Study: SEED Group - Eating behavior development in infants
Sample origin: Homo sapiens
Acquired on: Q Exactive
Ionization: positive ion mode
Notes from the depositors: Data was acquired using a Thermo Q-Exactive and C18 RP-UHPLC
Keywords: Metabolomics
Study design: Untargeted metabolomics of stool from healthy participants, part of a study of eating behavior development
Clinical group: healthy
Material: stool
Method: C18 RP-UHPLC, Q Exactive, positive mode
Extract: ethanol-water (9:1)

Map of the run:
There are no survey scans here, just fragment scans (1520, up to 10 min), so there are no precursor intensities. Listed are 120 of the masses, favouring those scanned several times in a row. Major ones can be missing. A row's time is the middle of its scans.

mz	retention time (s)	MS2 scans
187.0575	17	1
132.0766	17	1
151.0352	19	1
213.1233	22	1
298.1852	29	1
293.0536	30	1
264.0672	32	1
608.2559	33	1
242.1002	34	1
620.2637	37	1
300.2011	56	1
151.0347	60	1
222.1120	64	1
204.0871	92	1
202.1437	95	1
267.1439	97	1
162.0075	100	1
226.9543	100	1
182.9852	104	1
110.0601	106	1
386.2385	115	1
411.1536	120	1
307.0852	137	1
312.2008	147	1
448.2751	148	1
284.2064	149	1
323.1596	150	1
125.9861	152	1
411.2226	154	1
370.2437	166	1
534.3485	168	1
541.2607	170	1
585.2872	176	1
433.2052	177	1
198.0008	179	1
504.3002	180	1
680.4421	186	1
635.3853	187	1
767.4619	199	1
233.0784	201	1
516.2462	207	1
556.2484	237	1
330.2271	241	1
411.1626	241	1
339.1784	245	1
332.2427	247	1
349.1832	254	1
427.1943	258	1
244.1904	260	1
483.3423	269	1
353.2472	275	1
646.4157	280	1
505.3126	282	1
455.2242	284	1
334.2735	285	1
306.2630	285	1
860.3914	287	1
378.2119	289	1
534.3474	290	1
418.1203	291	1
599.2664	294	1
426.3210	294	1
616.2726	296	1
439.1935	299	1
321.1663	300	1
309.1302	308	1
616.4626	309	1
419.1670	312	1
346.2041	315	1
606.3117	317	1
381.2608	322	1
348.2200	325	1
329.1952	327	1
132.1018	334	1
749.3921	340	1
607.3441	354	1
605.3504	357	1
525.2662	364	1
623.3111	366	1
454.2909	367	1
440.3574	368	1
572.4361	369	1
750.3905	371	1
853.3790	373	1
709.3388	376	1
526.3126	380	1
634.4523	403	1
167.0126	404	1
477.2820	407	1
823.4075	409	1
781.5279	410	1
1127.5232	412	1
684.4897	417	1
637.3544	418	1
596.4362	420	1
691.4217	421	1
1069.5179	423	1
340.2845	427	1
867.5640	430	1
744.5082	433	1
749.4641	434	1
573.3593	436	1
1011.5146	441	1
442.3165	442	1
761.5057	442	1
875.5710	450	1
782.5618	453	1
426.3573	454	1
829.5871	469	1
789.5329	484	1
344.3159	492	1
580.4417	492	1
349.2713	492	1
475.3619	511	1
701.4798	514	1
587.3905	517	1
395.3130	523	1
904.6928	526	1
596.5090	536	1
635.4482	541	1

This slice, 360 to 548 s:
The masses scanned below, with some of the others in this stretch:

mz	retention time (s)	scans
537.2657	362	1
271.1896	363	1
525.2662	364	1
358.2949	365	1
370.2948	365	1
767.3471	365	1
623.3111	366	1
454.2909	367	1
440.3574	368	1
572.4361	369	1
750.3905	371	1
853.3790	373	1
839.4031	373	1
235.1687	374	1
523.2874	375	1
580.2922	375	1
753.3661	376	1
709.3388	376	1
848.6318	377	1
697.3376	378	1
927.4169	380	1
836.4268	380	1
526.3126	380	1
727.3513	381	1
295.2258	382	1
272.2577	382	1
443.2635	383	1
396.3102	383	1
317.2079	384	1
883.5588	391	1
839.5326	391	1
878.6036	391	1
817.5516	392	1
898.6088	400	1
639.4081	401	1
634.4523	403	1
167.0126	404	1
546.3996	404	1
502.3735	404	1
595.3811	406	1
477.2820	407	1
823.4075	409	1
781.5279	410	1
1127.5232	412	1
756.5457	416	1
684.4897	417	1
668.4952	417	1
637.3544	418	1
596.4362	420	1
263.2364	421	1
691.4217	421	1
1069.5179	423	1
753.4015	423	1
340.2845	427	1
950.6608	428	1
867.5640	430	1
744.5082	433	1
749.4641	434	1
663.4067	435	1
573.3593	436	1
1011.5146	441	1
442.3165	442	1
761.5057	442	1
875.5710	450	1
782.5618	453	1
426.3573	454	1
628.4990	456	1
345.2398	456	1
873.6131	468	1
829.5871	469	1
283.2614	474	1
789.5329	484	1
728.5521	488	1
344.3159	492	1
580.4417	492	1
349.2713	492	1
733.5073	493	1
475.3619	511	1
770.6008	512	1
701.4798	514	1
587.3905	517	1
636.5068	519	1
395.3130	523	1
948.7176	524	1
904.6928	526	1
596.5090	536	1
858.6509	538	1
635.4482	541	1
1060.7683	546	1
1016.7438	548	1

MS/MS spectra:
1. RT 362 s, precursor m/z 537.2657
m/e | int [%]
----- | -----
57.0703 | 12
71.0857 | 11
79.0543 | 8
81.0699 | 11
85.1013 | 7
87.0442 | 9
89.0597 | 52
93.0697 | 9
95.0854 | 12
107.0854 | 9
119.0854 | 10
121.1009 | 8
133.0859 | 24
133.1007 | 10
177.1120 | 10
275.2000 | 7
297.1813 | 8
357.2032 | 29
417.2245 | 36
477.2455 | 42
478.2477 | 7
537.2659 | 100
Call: Likely formula C26H42O10 ([M+Na]+, ion C26H42NaO10+).
Annotated peaks: 537.2659 C26H42NaO10+ precursor; 477.2455 C24H38NaO8+ (C2H4O2 lost); 417.2245 C22H34NaO6+; 357.2032 C20H30NaO4+; 297.1813 C18H26NaO2+; 275.2000 C18H27O2+; 177.1120 C8H17O4+; 121.1009 C9H13+; 119.0854 C9H11+; 107.0854 C8H11+; 95.0854 C7H11+; 93.0697 C7H9+; 89.0597 C4H9O2+; 87.0442 C4H7O2+; 85.1013 C6H13+; 81.0699 C6H9+; 79.0543 C6H7+; 71.0857 C5H11+; 57.0703 C4H9+

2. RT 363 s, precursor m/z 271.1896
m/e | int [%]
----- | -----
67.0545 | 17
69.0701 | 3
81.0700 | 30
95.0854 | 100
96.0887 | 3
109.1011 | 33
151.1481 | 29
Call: Likely formula C15H26O4 ([M+H]+, ion C15H27O4+).
Annotated peaks: 151.1481 C11H19+; 109.1011 C8H13+; 95.0854 C7H11+; 81.0700 C6H9+; 67.0545 C5H7+

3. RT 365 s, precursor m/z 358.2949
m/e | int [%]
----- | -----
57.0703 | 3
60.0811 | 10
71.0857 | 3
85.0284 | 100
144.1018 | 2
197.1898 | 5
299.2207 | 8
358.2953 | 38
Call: Fragments are those of a acylcarnitine. Mass fits CAR 13:0, C20H39NO4, as [M+H]+.
Annotated peaks: 358.2953 C20H40NO4+ precursor; 299.2207 C17H31O4+ (C3H9N lost); 197.1898 C13H25O+; 85.0284 C4H5O2+; 60.0811 C3H10N+

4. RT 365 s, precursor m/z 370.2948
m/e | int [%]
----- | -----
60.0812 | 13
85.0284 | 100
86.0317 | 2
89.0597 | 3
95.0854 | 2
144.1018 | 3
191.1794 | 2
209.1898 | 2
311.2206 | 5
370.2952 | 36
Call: acylcarnitine; CAR 14:1; C21H39NO4; [M+H]+.
Annotated peaks: 370.2952 C21H40NO4+ precursor; 311.2206 C18H31O4+ (C3H9N lost); 85.0284 C4H5O2+; 60.0812 C3H10N+

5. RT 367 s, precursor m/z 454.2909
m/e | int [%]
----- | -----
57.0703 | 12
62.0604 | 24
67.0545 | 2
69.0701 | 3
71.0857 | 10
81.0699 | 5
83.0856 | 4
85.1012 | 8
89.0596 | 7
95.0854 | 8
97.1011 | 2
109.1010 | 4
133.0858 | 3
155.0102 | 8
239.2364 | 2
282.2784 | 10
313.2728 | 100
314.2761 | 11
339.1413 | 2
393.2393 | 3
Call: Level 3: LPE 16:0 | C21H44NO7P | [M+H]+.
Annotated peaks: 313.2728 C19H37O3+; 282.2784 C18H36NO+; 155.0102 C3H8O5P+; 109.1010 C8H13+; 95.0854 C7H11+; 89.0596 C4H9O2+; 85.1012 C6H13+; 83.0856 C6H11+; 81.0699 C6H9+; 71.0857 C5H11+; 62.0604 C2H8NO+; 57.0703 C4H9+

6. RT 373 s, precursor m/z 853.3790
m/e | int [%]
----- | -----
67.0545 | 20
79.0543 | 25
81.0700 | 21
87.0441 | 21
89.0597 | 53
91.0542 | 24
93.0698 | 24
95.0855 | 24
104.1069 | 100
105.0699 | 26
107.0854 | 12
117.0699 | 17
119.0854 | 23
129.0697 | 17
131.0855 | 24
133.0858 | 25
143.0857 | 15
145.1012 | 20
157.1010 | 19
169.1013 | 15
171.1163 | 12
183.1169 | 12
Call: By mass alone: 171.1163 C13H15+, 169.1013 C13H13+, 157.1010 C12H13+, 145.1012 C11H13+, 143.0857 C11H11+, 131.0855 C10H11+, 129.0697 C10H9+, 119.0854 C9H11+, 117.0699 C9H9+, 107.0854 C8H11+, 105.0699 C8H9+, 104.1069 C5H14NO+, 95.0855 C7H11+, 93.0698 C7H9+, 91.0542 C7H7+, 89.0597 C4H9O2+, 87.0441 C4H7O2+, 81.0700 C6H9+, 79.0543 C6H7+, 67.0545 C5H7+. Possible markers: 104.1069 (choline), 91.0542 (benzyl or tropylium), 89.0597 (polyethylene glycol unit).

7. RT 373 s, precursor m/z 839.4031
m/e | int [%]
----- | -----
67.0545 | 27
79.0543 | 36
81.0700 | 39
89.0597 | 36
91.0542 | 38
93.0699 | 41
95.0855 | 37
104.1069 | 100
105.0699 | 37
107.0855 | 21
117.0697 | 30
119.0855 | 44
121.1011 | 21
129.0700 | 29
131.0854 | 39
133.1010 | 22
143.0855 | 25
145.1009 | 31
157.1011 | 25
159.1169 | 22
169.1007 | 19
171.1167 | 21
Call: By mass alone: 171.1167 C13H15+, 169.1007 C13H13+, 159.1169 C12H15+, 157.1011 C12H13+, 145.1009 C11H13+, 143.0855 C11H11+, 131.0854 C10H11+, 129.0700 C10H9+, 121.1011 C9H13+, 119.0855 C9H11+, 117.0697 C9H9+, 107.0855 C8H11+, 105.0699 C8H9+, 104.1069 C5H14NO+, 95.0855 C7H11+, 93.0699 C7H9+, 91.0542 C7H7+, 89.0597 C4H9O2+, 81.0700 C6H9+, 79.0543 C6H7+, 67.0545 C5H7+. Possible markers: 104.1069 (choline), 91.0542 (benzyl or tropylium), 89.0597 (polyethylene glycol unit).

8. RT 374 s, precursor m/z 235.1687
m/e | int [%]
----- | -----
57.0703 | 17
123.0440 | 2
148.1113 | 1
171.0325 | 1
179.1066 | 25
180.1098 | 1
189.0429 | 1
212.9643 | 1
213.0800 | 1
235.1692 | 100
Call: [M+H]+ of C15H22O2, probably 3,5-Ditert-butyl-4-hydroxybenzaldehyde, CC(C)(C)c1cc(C=O)cc(C(C)(C)C)c1O.
Candidates for C15H22O2 [M+H]+, with the chance of each: 3,5-Ditert-butyl-4-hydroxybenzaldehyde, CC(C)(C)c1cc(C=O)cc(C(C)(C)C)c1O: 0.88; 3,5-Di-tert-butylsalicylaldehyde, CC(C)(C)c1cc(C=O)c(O)c(C(C)(C)C)c1: 0.06; other: 0.06
Annotated peaks: 235.1692 C15H23O2+ precursor; 179.1066 C11H15O2+ from *c1cc(C=O)cc(C(C)(C)C)c1O; 123.0440 C7H7O2+; 57.0703 C4H9+ from *C(C)(C)C

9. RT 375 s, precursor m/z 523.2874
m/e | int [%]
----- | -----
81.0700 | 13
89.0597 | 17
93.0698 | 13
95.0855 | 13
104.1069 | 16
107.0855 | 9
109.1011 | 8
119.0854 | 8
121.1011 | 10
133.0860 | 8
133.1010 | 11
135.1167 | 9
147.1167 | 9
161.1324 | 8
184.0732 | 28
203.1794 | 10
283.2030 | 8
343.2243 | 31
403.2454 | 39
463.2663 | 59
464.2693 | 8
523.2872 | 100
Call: Losses from the precursor: C2H4O2 to 463.2663, C6H12O6 to 343.2243. By mass alone: 161.1324 C12H17+, 147.1167 C11H15+, 135.1167 C10H15+, 121.1011 C9H13+, 119.0854 C9H11+, 109.1011 C8H13+, 107.0855 C8H11+, 104.1069 C5H14NO+, 95.0855 C7H11+, 93.0698 C7H9+, 89.0597 C4H9O2+, 81.0700 C6H9+. Possible markers: 104.1069 (choline), 89.0597 (polyethylene glycol unit).

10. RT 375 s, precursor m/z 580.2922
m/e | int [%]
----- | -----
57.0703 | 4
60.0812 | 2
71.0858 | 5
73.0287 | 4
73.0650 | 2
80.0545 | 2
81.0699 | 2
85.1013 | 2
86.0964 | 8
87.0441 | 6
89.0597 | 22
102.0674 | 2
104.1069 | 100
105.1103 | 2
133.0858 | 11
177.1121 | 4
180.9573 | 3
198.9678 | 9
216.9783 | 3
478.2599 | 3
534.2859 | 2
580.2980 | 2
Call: Formula candidates: C28H47NNaO8S+ 0.12. By mass alone: 104.1069 C5H14NO+, 89.0597 C4H9O2+, 87.0441 C4H7O2+, 86.0964 C5H12N+, 71.0858 C5H11+. Possible markers: 104.1069 (choline), 89.0597 (polyethylene glycol unit).

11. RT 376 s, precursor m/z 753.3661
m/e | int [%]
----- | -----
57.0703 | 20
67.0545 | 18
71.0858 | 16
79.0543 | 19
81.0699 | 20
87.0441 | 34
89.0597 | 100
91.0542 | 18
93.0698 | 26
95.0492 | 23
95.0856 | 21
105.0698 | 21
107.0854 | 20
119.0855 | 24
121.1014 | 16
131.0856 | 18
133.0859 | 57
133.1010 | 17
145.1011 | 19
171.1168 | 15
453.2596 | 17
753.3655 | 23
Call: Formula candidates: C42H57O10S+ 0.23; C36H58NaO15+ 0.13. By mass alone: 171.1168 C13H15+, 145.1011 C11H13+, 131.0856 C10H11+, 121.1014 C9H13+, 119.0855 C9H11+, 107.0854 C8H11+, 105.0698 C8H9+, 95.0856 C7H11+, 95.0492 C6H7O+, 93.0698 C7H9+, 91.0542 C7H7+, 89.0597 C4H9O2+, 87.0441 C4H7O2+, 81.0699 C6H9+, 79.0543 C6H7+, 71.0858 C5H11+, 67.0545 C5H7+, 57.0703 C4H9+. Possible markers: 91.0542 (benzyl or tropylium), 89.0597 (polyethylene glycol unit).

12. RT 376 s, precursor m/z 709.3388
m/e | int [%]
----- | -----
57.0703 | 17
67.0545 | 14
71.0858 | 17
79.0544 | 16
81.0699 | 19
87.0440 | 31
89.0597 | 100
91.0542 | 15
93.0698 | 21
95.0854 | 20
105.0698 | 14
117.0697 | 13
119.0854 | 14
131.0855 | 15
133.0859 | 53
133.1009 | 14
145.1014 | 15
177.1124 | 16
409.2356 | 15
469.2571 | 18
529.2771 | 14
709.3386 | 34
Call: Formula candidates: C29H58O17P+ 0.14. Losses from the precursor: C6H12O6 to 529.2771. By mass alone: 145.1014 C11H13+, 131.0855 C10H11+, 119.0854 C9H11+, 117.0697 C9H9+, 105.0698 C8H9+, 95.0854 C7H11+, 93.0698 C7H9+, 91.0542 C7H7+, 89.0597 C4H9O2+, 87.0440 C4H7O2+, 81.0699 C6H9+, 79.0544 C6H7+, 71.0858 C5H11+, 67.0545 C5H7+, 57.0703 C4H9+. Possible markers: 91.0542 (benzyl or tropylium), 89.0597 (polyethylene glycol unit).

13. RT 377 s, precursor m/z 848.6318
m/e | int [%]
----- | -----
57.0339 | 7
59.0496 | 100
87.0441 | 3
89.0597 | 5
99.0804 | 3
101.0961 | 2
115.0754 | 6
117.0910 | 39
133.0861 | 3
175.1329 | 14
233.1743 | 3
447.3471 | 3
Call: [M+NH4]+ of C42H86O15, probably CC(O)COC(C)COC(C)COC(C)COC(C)COC(C)COC(C)COC(C)COC(C)COC(C)COC(C)COC(C)COC(C)COC(C)CO.
Candidates for C42H86O15 [M+NH4]+, with the chance of each: CC(O)COC(C)COC(C)COC(C)COC(C)COC(C)COC(C)COC(C)COC(C)COC(C)COC(C)COC(C)COC(C)COC(C)CO: 0.78; other: 0.22
Annotated peaks: 175.1329 C9H19O3+; 117.0910 C6H13O2+; 115.0754 C6H11O2+; 89.0597 C4H9O2+ from *COC(C)CO; 59.0496 C3H7O+; 57.0339 C3H5O+

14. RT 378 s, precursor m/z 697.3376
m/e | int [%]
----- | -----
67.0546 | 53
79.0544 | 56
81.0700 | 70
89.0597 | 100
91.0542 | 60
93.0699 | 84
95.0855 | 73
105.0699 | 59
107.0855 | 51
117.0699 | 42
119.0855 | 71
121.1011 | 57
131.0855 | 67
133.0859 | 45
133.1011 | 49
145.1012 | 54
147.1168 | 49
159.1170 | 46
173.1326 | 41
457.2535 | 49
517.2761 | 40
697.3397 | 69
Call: Formula candidates: C30H53N2O16+ 0.31; C42H49O9+ 0.28. Losses from the precursor: C6H12O6 to 517.2761. By mass alone: 173.1326 C13H17+, 159.1170 C12H15+, 147.1168 C11H15+, 145.1012 C11H13+, 131.0855 C10H11+, 121.1011 C9H13+, 119.0855 C9H11+, 117.0699 C9H9+, 107.0855 C8H11+, 105.0699 C8H9+, 95.0855 C7H11+, 93.0699 C7H9+, 91.0542 C7H7+, 89.0597 C4H9O2+, 81.0700 C6H9+, 79.0544 C6H7+, 67.0546 C5H7+. Possible markers: 91.0542 (benzyl or tropylium), 89.0597 (polyethylene glycol unit).

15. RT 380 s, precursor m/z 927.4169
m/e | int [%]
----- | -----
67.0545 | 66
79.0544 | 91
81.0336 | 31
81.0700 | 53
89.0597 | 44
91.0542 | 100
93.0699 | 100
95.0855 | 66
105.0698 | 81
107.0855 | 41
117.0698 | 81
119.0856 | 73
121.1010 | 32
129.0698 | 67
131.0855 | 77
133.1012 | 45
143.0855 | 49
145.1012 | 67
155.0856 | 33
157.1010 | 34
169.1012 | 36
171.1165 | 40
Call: By mass alone: 171.1165 C13H15+, 169.1012 C13H13+, 157.1010 C12H13+, 155.0856 C12H11+, 145.1012 C11H13+, 143.0855 C11H11+, 131.0855 C10H11+, 129.0698 C10H9+, 121.1010 C9H13+, 119.0856 C9H11+, 117.0698 C9H9+, 107.0855 C8H11+, 105.0698 C8H9+, 95.0855 C7H11+, 93.0699 C7H9+, 91.0542 C7H7+, 89.0597 C4H9O2+, 81.0700 C6H9+, 81.0336 C5H5O+, 79.0544 C6H7+, 67.0545 C5H7+. Possible markers: 91.0542 (benzyl or tropylium), 89.0597 (polyethylene glycol unit).

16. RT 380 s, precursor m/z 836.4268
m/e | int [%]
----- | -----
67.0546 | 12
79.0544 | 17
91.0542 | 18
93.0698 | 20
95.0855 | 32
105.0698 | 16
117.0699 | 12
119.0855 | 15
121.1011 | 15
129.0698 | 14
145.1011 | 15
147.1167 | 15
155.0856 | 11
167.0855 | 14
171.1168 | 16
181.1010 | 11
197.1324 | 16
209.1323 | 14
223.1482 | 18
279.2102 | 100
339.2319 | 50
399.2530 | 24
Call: By mass alone: 171.1168 C13H15+, 155.0856 C12H11+, 147.1167 C11H15+, 145.1011 C11H13+, 129.0698 C10H9+, 121.1011 C9H13+, 119.0855 C9H11+, 117.0699 C9H9+, 105.0698 C8H9+, 95.0855 C7H11+, 93.0698 C7H9+, 91.0542 C7H7+, 79.0544 C6H7+, 67.0546 C5H7+. Possible markers: 91.0542 (benzyl or tropylium).

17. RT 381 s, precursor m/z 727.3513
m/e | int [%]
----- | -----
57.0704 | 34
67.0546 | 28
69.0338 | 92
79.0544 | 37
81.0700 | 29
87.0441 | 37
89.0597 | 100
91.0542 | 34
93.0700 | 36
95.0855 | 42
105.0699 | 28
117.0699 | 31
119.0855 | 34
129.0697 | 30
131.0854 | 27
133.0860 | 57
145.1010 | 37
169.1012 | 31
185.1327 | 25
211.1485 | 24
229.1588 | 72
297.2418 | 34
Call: Formula candidates: C36H55O15+ 0.37. By mass alone: 169.1012 C13H13+, 145.1010 C11H13+, 131.0854 C10H11+, 129.0697 C10H9+, 119.0855 C9H11+, 117.0699 C9H9+, 105.0699 C8H9+, 95.0855 C7H11+, 93.0700 C7H9+, 91.0542 C7H7+, 89.0597 C4H9O2+, 87.0441 C4H7O2+, 81.0700 C6H9+, 79.0544 C6H7+, 69.0338 C4H5O+, 67.0546 C5H7+, 57.0704 C4H9+. Possible markers: 91.0542 (benzyl or tropylium), 89.0597 (polyethylene glycol unit).

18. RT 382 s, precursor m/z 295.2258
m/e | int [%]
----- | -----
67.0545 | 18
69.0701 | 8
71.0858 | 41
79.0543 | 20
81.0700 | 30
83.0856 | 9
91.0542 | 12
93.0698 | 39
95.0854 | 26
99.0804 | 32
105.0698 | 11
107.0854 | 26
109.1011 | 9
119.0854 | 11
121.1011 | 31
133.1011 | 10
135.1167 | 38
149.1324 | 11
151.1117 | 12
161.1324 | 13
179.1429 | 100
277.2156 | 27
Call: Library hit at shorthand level: FA 18:3;O | C18H30O3 | [M+H]+. Belongs to fatty acid.
Annotated peaks: 277.2156 C18H29O2+ (H2O lost); 179.1429 C12H19O+; 161.1324 C12H17+; 151.1117 C10H15O+; 149.1324 C11H17+; 135.1167 C10H15+; 121.1011 C9H13+; 119.0854 C9H11+; 109.1011 C8H13+; 107.0854 C8H11+; 105.0698 C8H9+; 99.0804 C6H11O+; 95.0854 C7H11+; 93.0698 C7H9+; 91.0542 C7H7+; 83.0856 C6H11+; 81.0700 C6H9+; 79.0543 C6H7+; 71.0858 C5H11+; 69.0701 C5H9+; 67.0545 C5H7+

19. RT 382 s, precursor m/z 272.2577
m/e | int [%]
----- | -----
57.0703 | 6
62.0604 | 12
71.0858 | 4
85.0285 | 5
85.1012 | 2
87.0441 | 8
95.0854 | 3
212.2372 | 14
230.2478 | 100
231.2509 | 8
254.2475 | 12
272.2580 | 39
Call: Tentatively N-dodecyl-N-(2-hydroxyethyl)acetamide, CCCCCCCCCCCCN(CCO)C(C)=O or a related isomer (C16H33NO2, [M+H]+).
Annotated peaks: 272.2580 C16H34NO2+ precursor; 254.2475 C16H32NO+ (H2O lost); 230.2478 C14H32NO+ (C2H2O lost); 212.2372 C14H30N+ (C2H4O2 lost); 87.0441 C4H7O2+; 85.0285 C4H5O2+; 71.0858 C5H11+; 62.0604 C2H8NO+; 57.0703 C4H9+

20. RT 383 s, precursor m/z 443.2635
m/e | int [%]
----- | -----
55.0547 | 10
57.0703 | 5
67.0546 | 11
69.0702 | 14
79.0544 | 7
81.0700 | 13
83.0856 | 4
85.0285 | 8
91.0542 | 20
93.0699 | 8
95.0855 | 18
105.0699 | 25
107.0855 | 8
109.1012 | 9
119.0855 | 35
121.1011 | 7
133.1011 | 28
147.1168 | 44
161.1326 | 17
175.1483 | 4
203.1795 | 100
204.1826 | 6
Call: Likely formula C23H38O8 ([M+H]+, ion C23H39O8+).
Candidates for C23H38O8 [M+H]+, with the chance of each: Cochliobolin E, CC(=O)OCC1C2C(COC3OC(CO)C(O)C(O)C3O)=C(C)C1(C)CCC2C(C)C: 0.20; other: 0.80
Annotated peaks: 203.1795 C15H23+; 175.1483 C13H19+; 161.1326 C12H17+; 147.1168 C11H15+; 121.1011 C9H13+; 119.0855 C9H11+; 109.1012 C8H13+; 107.0855 C8H11+; 105.0699 C8H9+; 95.0855 C7H11+; 93.0699 C7H9+; 91.0542 C7H7+; 85.0285 C4H5O2+; 83.0856 C6H11+; 81.0700 C6H9+; 79.0544 C6H7+; 69.0702 C5H9+; 67.0546 C5H7+; 57.0703 C4H9+; 55.0547 C4H7+

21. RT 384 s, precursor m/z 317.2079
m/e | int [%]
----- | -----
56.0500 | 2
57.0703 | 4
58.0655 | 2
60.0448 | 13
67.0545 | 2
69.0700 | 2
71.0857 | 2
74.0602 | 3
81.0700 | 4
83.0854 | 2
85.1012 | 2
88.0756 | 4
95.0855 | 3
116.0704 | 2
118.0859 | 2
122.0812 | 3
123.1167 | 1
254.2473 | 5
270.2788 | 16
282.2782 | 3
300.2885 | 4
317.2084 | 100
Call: Appears at about the same time as scan 18, and the two masses fit one molecule, C18H30O3, as [M+H]+ there and [M+Na]+ here. So this ion is probably C18H30NaO3+.

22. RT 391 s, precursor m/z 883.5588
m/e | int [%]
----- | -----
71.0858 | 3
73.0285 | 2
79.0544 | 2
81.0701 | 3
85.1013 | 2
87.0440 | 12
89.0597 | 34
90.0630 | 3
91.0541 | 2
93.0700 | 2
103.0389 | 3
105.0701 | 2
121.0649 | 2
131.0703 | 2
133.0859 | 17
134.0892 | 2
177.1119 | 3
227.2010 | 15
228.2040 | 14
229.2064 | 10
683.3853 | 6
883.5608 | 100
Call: Tentatively CCCCCCCCCCCC(=O)OCCOCCOCCOCCOCCOCCOCCOCCOCCOCCOCCOCCOCCOCCOCCO or a related isomer (C42H84O17, [M+Na]+).
Annotated peaks: 883.5608 C42H84NaO17+ precursor; 683.3853 C30H60NaO15+; 227.2010 C14H27O2+; 177.1119 C8H17O4+; 131.0703 C6H11O3+; 121.0649 C8H9O+; 105.0701 C8H9+; 103.0389 C4H7O3+; 93.0700 C7H9+; 91.0541 C7H7+; 89.0597 C4H9O2+; 87.0440 C4H7O2+; 85.1013 C6H13+; 81.0701 C6H9+; 79.0544 C6H7+; 73.0285 C3H5O2+; 71.0858 C5H11+

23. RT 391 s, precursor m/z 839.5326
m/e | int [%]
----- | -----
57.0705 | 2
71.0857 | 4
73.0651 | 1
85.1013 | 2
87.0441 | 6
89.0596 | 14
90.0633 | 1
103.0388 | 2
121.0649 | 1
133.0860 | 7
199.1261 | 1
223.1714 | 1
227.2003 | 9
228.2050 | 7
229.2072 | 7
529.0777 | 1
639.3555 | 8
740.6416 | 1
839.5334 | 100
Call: Tentatively CCCCCCCCCCCC(=O)OCCOCCOCCOCCOCCOCCOCCOCCOCCOCCOCCOCCOCCOCCO or a related isomer (C40H80O16, [M+Na]+).
Annotated peaks: 839.5334 C40H80NaO16+ precursor; 639.3555 C28H56NaO14+; 227.2003 C14H27O2+; 121.0649 C8H9O+; 103.0388 C4H7O3+; 89.0596 C4H9O2+; 87.0441 C4H7O2+; 85.1013 C6H13+; 73.0651 C4H9O+; 71.0857 C5H11+; 57.0705 C4H9+

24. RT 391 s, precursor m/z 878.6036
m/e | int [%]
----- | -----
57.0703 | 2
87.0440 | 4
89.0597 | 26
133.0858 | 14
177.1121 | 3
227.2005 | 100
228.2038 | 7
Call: Appears at about the same time as scan 22, and the two masses fit one molecule, C42H84O17, as [M+Na]+ there and [M+NH4]+ here. [M+NH4]+ of C42H84O17; probably CCCCCCCCCCCC(=O)OCCOCCOCCOCCOCCOCCOCCOCCOCCOCCOCCOCCOCCOCCOCCO or a near isomer. Class: Fatty Acyls.
Annotated peaks: 227.2005 C14H27O2+; 89.0597 C4H9O2+; 87.0440 C4H7O2+

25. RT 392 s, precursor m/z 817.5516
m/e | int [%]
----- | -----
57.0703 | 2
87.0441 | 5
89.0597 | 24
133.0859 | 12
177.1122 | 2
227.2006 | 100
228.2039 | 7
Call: Appears at about the same time as scan 23, and the two masses fit one molecule, C40H80O16, as [M+Na]+ there and [M+H]+ here. Tentatively CCCCCCCCCCCC(=O)OCCOCCOCCOCCOCCOCCOCCOCCOCCOCCOCCOCCOCCOCCO or a related isomer (C40H80O16, [M+H]+).
Annotated peaks: 227.2006 C14H27O2+; 89.0597 C4H9O2+; 87.0441 C4H7O2+

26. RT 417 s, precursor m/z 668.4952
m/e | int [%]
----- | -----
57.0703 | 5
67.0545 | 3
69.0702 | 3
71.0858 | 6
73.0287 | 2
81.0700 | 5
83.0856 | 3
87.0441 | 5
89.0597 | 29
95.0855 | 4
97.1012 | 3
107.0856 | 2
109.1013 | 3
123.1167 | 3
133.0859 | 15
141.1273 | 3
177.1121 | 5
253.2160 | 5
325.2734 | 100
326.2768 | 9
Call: Likely formula C34H66O11 ([M+NH4]+, ion C34H70NO11+).
Annotated peaks: 325.2734 C20H37O3+; 253.2160 C16H29O2+; 177.1121 C8H17O4+; 95.0855 C7H11+; 89.0597 C4H9O2+; 87.0441 C4H7O2+; 81.0700 C6H9+; 71.0858 C5H11+; 57.0703 C4H9+

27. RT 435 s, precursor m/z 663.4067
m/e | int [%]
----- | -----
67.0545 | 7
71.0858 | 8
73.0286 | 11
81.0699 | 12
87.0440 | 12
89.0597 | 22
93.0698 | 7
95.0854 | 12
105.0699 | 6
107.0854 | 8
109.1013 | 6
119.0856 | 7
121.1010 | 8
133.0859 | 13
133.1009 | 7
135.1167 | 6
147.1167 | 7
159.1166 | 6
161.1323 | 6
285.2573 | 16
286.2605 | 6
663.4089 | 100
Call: Formula candidates: C30H64O13P+ 0.43; C32H59N2O12+ 0.09. By mass alone: 161.1323 C12H17+, 159.1166 C12H15+, 147.1167 C11H15+, 135.1167 C10H15+, 121.1010 C9H13+, 119.0856 C9H11+, 109.1013 C8H13+, 107.0854 C8H11+, 105.0699 C8H9+, 95.0854 C7H11+, 93.0698 C7H9+, 89.0597 C4H9O2+, 87.0440 C4H7O2+, 81.0699 C6H9+, 73.0286 C3H5O2+, 71.0858 C5H11+, 67.0545 C5H7+. Possible markers: 89.0597 (polyethylene glycol unit).

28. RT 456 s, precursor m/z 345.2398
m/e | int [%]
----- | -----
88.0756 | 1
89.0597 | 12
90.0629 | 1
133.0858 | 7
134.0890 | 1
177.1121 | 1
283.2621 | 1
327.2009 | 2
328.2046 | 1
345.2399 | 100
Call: Ion formula probably C20H34NaO3+. This ion alone may not settle the call.

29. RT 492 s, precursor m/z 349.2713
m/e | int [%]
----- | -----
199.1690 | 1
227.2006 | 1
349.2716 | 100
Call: Likely formula C20H38O3 ([M+Na]+, ion C20H38NaO3+). This ion alone may not settle the call.
Annotated peaks: 349.2716 C20H38NaO3+ precursor; 227.2006 C14H27O2+; 199.1690 C12H23O2+

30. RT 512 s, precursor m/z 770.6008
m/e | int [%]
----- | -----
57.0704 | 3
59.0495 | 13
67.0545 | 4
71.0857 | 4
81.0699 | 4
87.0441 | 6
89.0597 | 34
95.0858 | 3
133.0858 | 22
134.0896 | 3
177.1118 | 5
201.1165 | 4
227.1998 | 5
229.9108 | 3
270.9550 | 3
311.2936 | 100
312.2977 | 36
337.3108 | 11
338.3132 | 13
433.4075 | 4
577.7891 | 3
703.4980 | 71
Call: Tentatively CCCCCCCCCCCCCCCCCC(=O)OCCOCCOCCOCCOCCOCCOCCOCCOCCOCCOCC or a related isomer (C40H80O12, [M+NH4]+).
Annotated peaks: 337.3108 C22H41O2+; 311.2936 C20H39O2+; 227.1998 C14H27O2+; 177.1118 C8H17O4+; 89.0597 C4H9O2+; 87.0441 C4H7O2+; 59.0495 C3H7O+

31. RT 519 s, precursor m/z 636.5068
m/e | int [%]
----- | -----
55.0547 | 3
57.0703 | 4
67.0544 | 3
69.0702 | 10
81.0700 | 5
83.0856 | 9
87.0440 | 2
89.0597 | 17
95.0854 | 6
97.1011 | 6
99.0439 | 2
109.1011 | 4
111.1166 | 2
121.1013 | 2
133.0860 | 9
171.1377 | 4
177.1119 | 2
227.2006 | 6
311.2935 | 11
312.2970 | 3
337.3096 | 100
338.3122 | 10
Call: Formula candidates: C34H70NO9+ 0.22. By mass alone: 97.1011 C7H13+, 95.0854 C7H11+, 89.0597 C4H9O2+, 83.0856 C6H11+, 69.0702 C5H9+. Possible markers: 89.0597 (polyethylene glycol unit).

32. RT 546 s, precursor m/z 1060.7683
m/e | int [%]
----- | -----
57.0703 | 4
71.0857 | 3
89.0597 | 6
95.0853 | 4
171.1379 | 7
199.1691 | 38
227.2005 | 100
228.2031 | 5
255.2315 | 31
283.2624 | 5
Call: Likely formula C54H106O18 ([M+NH4]+, ion C54H110NO18+).
Candidates for C54H106O18 [M+NH4]+, with the chance of each: CCCCCCCCCCCC(=O)OCCOCCOCCOCCOCCOCCOCCOCCOCCOCCOCCOCCOCCOCCOCCOC(=O)CCCCCCCCCCC (in silico): 0.12; CCCCCCCCCCCCCC(=O)OCCOCCOCCOCCOCCOCCOCCOCCOCCOCCOCCOCCOCCOCCOCCOC(=O)CCCCCCCCC (in silico): 0.05; other: 0.83
Annotated peaks: 283.2624 C18H35O2+; 255.2315 C16H31O2+; 227.2005 C14H27O2+; 199.1691 C12H23O2+; 171.1379 C10H19O2+; 95.0853 C7H11+; 89.0597 C4H9O2+; 57.0703 C4H9+

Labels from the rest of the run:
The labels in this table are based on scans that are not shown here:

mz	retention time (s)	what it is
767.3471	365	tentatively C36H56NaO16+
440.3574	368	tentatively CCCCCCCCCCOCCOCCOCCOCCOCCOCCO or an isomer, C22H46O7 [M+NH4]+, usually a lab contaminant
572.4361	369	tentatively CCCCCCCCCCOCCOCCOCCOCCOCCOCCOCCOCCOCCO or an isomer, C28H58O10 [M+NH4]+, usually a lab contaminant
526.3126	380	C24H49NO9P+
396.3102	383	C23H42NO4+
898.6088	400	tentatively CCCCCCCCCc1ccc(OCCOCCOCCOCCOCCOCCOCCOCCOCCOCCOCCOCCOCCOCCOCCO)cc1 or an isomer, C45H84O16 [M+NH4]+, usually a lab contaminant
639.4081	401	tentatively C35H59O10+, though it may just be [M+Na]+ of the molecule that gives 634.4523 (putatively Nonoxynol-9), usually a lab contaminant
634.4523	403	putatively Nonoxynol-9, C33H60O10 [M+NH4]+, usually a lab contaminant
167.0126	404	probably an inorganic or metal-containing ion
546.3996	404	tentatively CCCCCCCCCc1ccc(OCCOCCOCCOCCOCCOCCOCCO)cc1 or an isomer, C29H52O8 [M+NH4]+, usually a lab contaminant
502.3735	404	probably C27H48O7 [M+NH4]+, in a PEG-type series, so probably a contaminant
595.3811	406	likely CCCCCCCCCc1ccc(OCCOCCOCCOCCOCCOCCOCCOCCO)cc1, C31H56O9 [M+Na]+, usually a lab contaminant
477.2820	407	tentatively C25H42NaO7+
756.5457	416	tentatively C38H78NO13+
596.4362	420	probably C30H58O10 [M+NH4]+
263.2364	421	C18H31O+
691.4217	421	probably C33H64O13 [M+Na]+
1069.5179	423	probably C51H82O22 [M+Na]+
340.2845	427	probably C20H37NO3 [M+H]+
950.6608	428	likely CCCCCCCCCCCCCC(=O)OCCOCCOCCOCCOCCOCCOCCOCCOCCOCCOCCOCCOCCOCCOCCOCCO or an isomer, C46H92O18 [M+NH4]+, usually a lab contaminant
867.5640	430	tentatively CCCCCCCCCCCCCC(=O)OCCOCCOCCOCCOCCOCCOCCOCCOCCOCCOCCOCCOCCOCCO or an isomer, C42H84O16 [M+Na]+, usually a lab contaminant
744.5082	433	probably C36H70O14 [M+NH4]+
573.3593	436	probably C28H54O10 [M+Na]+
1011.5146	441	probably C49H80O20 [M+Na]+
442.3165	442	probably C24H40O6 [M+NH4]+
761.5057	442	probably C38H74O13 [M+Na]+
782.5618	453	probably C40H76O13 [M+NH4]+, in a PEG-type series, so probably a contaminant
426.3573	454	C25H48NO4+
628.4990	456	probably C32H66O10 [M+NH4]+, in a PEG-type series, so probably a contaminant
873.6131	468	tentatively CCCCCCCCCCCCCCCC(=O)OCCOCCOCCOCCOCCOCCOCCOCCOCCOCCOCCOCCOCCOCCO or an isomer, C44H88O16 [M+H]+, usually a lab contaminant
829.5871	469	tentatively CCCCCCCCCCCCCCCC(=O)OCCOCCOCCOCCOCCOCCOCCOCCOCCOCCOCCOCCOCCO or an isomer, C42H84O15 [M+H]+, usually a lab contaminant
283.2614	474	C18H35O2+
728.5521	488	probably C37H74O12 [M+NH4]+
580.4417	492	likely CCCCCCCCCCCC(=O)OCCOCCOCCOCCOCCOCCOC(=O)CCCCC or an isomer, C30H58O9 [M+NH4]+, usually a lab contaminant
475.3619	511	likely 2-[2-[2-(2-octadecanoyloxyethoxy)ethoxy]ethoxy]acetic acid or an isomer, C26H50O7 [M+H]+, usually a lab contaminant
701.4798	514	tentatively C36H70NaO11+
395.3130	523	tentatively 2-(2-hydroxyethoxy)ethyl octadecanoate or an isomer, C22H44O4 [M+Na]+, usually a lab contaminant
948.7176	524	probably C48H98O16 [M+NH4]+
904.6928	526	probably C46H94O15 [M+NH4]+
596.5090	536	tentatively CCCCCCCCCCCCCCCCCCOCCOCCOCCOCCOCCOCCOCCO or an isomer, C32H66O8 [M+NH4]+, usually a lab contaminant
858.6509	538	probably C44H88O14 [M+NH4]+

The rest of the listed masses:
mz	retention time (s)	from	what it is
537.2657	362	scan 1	probably C26H42O10 [M+Na]+
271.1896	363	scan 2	probably C15H26O4 [M+H]+
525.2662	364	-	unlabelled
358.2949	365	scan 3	CAR 13:0, C20H39NO4 [M+H]+
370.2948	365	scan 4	CAR 14:1, C21H39NO4 [M+H]+
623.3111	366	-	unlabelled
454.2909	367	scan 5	LPE 16:0, C21H44NO7P [M+H]+
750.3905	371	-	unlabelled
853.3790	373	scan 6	unlabelled
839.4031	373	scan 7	unlabelled
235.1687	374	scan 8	likely 3,5-Ditert-butyl-4-hydroxybenzaldehyde, C15H22O2 [M+H]+, usually a lab contaminant
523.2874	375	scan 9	unlabelled
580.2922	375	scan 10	unlabelled
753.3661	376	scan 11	unlabelled
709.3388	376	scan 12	unlabelled
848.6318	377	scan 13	likely CC(O)COC(C)COC(C)COC(C)COC(C)COC(C)COC(C)COC(C)COC(C)COC(C)COC(C)COC(C)COC(C)COC(C)CO, C42H86O15 [M+NH4]+, usually a lab contaminant
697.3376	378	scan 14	unlabelled
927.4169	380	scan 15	unlabelled
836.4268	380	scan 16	unlabelled
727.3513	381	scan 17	unlabelled
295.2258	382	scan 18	putatively FA 18:3;O, C18H30O3 [M+H]+
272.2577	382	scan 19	tentatively N-dodecyl-N-(2-hydroxyethyl)acetamide or an isomer, C16H33NO2 [M+H]+, usually a lab contaminant
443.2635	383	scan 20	probably C23H38O8 [M+H]+
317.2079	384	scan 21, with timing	probably [M+Na]+ of the molecule that gives 295.2258 (putatively FA 18:3;O)
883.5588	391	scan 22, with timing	probably [M+Na]+ of the molecule that gives 878.6036 (C42H84O17), usually a lab contaminant
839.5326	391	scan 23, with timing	probably [M+Na]+ of the molecule that gives 817.5516 (C40H80O16), usually a lab contaminant
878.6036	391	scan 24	likely CCCCCCCCCCCC(=O)OCCOCCOCCOCCOCCOCCOCCOCCOCCOCCOCCOCCOCCOCCOCCO or an isomer, C42H84O17 [M+NH4]+, usually a lab contaminant
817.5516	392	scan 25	tentatively CCCCCCCCCCCC(=O)OCCOCCOCCOCCOCCOCCOCCOCCOCCOCCOCCOCCOCCOCCO or an isomer, C40H80O16 [M+H]+, usually a lab contaminant
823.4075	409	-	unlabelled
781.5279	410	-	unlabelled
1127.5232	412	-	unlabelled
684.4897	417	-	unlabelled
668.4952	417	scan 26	probably C34H66O11 [M+NH4]+
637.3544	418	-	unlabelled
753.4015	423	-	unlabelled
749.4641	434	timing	probably [M+Na]+ of the molecule that gives 744.5082 (C36H70O14)
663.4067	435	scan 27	unlabelled
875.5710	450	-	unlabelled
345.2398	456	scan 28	tentatively C20H34NaO3+
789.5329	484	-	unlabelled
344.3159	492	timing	probably [M+NH4]+ of the molecule that gives 349.2713 (C20H38O3)
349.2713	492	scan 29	probably C20H38O3 [M+Na]+
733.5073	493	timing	probably [M+Na]+ of the molecule that gives 728.5521 (C37H74O12)
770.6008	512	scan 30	tentatively CCCCCCCCCCCCCCCCCC(=O)OCCOCCOCCOCCOCCOCCOCCOCCOCCOCCOCC or an isomer, C40H80O12 [M+NH4]+, usually a lab contaminant
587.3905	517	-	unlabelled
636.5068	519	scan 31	unlabelled
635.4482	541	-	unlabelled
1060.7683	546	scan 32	probably C54H106O18 [M+NH4]+
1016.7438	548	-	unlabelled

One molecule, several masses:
- At 382 s, 2 masses probably come from one molecule, putatively FA 18:3;O (C18H30O3): 295.2258 [M+H]+ and 317.2079 [M+Na]+.
- At 391 s, 2 masses probably come from one molecule, likely CCCCCCCCCCCC(=O)OCCOCCOCCOCCOCCOCCOCCOCCOCCOCCOCCOCCOCCOCCOCCO or an isomer (C42H84O17), usually a lab contaminant: 878.6036 [M+NH4]+ and 883.5588 [M+Na]+.
- At 392 s, 2 masses probably come from one molecule, tentatively CCCCCCCCCCCC(=O)OCCOCCOCCOCCOCCOCCOCCOCCOCCOCCOCCOCCOCCOCCO or an isomer (C40H80O16), usually a lab contaminant: 817.5516 [M+H]+ and 839.5326 [M+Na]+.
- At 433 s, 2 masses probably come from one molecule, C36H70O14: 744.5082 [M+NH4]+ and 749.4641 [M+Na]+.
- At 488 s, 2 masses probably come from one molecule, C37H74O12: 728.5521 [M+NH4]+ and 733.5073 [M+Na]+.
- At 492 s, 2 masses probably come from one molecule, C20H38O3: 349.2713 [M+Na]+ and 344.3159 [M+NH4]+.